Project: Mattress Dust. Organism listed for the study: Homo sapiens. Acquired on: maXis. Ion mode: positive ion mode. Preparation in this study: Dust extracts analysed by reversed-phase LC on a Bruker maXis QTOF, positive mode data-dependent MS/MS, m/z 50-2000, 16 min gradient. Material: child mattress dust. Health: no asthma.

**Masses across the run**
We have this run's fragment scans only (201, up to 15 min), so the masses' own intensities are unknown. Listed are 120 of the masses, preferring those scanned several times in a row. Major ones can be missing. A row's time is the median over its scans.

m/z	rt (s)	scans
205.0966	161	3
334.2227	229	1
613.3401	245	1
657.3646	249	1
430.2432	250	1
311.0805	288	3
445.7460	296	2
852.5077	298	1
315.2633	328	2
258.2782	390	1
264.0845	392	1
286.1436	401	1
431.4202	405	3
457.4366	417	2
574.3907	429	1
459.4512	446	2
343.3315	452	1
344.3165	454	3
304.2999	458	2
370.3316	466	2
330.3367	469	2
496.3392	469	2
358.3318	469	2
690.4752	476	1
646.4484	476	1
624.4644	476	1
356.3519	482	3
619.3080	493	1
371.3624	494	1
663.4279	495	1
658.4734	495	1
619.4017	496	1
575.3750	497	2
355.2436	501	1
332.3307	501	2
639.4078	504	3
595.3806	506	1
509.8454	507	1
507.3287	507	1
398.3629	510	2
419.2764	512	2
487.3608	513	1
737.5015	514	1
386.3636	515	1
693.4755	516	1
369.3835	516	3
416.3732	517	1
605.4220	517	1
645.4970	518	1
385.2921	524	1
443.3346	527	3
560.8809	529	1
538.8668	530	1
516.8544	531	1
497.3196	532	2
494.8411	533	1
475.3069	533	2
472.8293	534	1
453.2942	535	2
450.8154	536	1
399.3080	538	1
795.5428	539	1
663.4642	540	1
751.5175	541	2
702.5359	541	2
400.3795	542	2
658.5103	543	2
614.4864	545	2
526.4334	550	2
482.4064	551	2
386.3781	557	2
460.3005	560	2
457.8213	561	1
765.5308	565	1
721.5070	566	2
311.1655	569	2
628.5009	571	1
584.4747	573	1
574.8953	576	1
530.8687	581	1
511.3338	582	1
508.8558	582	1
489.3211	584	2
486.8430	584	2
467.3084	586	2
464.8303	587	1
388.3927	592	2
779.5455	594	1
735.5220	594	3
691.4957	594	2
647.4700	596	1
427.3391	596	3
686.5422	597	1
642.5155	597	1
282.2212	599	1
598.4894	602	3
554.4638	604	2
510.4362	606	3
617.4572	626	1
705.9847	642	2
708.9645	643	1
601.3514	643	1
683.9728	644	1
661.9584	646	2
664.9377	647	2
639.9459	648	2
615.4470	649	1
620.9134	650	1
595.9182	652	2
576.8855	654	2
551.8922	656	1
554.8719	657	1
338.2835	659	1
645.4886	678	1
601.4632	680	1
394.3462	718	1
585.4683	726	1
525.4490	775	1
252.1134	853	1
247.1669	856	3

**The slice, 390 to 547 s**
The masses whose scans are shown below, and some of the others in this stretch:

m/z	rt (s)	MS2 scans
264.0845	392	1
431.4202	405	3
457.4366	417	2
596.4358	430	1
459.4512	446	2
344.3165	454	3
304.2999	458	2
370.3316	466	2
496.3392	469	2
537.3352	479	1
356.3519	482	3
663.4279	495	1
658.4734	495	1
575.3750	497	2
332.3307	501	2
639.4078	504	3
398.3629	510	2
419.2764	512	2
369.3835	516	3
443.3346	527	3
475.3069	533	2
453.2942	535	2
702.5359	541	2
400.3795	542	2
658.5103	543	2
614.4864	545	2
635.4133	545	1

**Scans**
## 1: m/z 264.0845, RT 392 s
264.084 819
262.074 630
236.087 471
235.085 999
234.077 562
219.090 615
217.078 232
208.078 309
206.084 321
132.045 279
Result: Reads as calcium adduct ion (CaC11H18N3S+). (p = 0.65)

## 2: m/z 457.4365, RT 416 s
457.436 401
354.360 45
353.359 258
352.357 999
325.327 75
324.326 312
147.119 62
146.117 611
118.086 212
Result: Tentatively CCCCCCCCC=CCCCCCCCCN(CCO)CCCN(CCO)CCO or a related isomer (C27H56N2O3, [M+H]+). (p = 0.65).
Assigned peaks: 118.086: C5H12NO2+ | 146.117: C7H16NO2+ | 324.326: C21H42NO+ | 352.357: C23H46NO+ | 457.436: C27H57N2O3+ (precursor)

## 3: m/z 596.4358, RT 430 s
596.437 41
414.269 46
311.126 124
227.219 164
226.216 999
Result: Ion C30H62NO10+, likely [M+H]+ of C30H61NO10; structure open. This scan alone may not settle the call. (p = 0.78).
Assigned peaks: 226.216: C14H28NO+ | 414.269: C18H40NO9+ | 596.437: C30H62NO10+ (precursor)

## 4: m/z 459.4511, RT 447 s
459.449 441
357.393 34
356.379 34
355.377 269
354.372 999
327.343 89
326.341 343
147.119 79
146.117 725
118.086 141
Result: [M+H]+ of C27H58N2O3; probably olaflur, CCCCCCCCCCCCCCCCCCN(CCO)CCCN(CCO)CCO or a near isomer. (p = 0.73). Likely class: Organonitrogen compounds.
Assigned peaks: 118.086: C5H12NO2+ | 146.117: C7H16NO2+ | 326.341: C21H44NO+ | 354.372: C23H48NO+ | 459.449: C27H59N2O3+ (precursor)

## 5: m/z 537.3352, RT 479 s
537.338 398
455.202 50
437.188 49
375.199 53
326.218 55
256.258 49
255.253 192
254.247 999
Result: Best ion formula, uncertain: C28H50NaO8+. This scan alone may not settle the call. Much of the strong signal is not assigned to this ion.

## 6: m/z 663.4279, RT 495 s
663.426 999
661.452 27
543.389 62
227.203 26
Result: Tentatively CCCCCCCCCCCC(=O)OCCOCCOCCOCCOCCOCCOCCOCCOCCOCCO or a related isomer (C32H64O12, [M+Na]+). This scan alone may not settle the call. (p = 0.56)

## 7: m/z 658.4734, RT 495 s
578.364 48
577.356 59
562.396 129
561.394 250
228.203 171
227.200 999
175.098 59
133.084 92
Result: Appears at about the same time as scan 6, and the two masses fit one molecule, C32H64O12, as [M+Na]+ there and [M+NH4]+ here. [M+NH4]+ of C32H64O12; probably CCCCCCCCCCCC(=O)OCCOCCOCCOCCOCCOCCOCCOCCOCCOCCO or a near isomer. (p = 0.72).
Assigned peaks: 175.098: C8H15O4+ | 227.200: C14H27O2+ | 561.394: C30H57O9+ | 562.396: C29H56NO9+

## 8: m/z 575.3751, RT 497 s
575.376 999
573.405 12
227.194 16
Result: Best ion formula, uncertain: C28H56NaO10+. This scan alone may not settle the call.

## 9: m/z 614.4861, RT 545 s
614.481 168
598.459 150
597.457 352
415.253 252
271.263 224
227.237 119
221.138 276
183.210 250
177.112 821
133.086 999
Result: Tentatively CCCCCCCCCCCCCOCCOCCOCCOCCOCCOCCOCCOCCOCCO or a related isomer (C31H64O10, [M+NH4]+). (p = 0.51). Likely class: Organooxygen compounds.
Candidates for C31H64O10 [M+NH4]+, with the chance of each: CCCCCCCCCCCCCOCCOCCOCCOCCOCCOCCOCCOCCOCCO (0.37) | CC(C)CCCCCCCCCCOCCOCCOCCOCCOCCOCCOCCOCCOCCO (0.06) | CCCCCCCCCCC(C)COCCOCCOCCOCCOCCOCCOCCOCCOCCO (0.04) | not listed (0.53)
Assigned peaks: 183.210: C13H27+ | 221.138: C10H21O5+ | 227.237: C15H31O+ | 271.263: C17H35O2+ | 415.253: C18H39O10+ | 597.457: C31H65O10+ (NH3 lost) | 614.481: C31H68NO10+ (precursor)

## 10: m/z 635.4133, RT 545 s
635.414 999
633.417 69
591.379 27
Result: Comes out with scan 9, and the two masses fit one molecule, C31H64O10, as [M+NH4]+ there and [M+K]+ here. That would make the ion C31H64KO10+.

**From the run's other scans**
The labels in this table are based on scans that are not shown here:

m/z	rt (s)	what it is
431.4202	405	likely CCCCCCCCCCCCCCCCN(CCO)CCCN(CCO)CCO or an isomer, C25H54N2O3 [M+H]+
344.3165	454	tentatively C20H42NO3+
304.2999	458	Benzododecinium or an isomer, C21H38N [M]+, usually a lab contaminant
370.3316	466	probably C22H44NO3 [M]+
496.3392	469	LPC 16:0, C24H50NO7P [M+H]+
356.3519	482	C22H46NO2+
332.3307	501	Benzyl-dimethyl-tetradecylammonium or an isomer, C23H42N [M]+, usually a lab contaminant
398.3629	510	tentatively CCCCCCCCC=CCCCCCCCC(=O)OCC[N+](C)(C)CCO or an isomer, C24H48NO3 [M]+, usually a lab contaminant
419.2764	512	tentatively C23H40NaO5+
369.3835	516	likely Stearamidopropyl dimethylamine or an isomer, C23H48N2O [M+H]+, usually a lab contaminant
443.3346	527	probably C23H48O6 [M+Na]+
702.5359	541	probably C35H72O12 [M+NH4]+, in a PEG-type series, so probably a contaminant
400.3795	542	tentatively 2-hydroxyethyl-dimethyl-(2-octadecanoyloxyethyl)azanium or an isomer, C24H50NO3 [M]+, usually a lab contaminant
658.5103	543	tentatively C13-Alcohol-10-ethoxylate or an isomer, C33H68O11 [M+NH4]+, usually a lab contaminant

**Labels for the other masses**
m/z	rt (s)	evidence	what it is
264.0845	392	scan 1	probably a calcium adduct ion
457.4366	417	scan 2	tentatively CCCCCCCCC=CCCCCCCCCN(CCO)CCCN(CCO)CCO or an isomer, C27H56N2O3 [M+H]+
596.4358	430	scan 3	probably C30H61NO10 [M+H]+
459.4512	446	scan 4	likely olaflur or an isomer, C27H58N2O3 [M+H]+
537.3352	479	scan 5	tentatively C28H50NaO8+ (the spectrum may be mixed)
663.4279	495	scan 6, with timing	probably [M+Na]+ of the molecule that gives 658.4734 (C32H64O12), usually a lab contaminant
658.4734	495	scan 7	likely CCCCCCCCCCCC(=O)OCCOCCOCCOCCOCCOCCOCCOCCOCCOCCO or an isomer, C32H64O12 [M+NH4]+, usually a lab contaminant
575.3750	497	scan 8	tentatively C28H56NaO10+
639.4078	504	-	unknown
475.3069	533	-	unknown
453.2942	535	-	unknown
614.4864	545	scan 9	tentatively CCCCCCCCCCCCCOCCOCCOCCOCCOCCOCCOCCOCCOCCO or an isomer, C31H64O10 [M+NH4]+, usually a lab contaminant
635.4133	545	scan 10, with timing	probably [M+K]+ of the molecule that gives 614.4864 (tentatively CCCCCCCCCCCCCOCCOCCOCCOCCOCCOCCOCCOCCOCCO or an isomer), usually a lab contaminant

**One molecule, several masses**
- At 495 s, 2 masses probably come from one molecule, likely CCCCCCCCCCCC(=O)OCCOCCOCCOCCOCCOCCOCCOCCOCCOCCO or an isomer (C32H64O12), usually a lab contaminant: 658.4734 [M+NH4]+ and 663.4279 [M+Na]+.
- At 545 s, 2 masses probably come from one molecule, tentatively CCCCCCCCCCCCCOCCOCCOCCOCCOCCOCCOCCOCCOCCO or an isomer (C31H64O10), usually a lab contaminant: 614.4864 [M+NH4]+ and 635.4133 [M+K]+.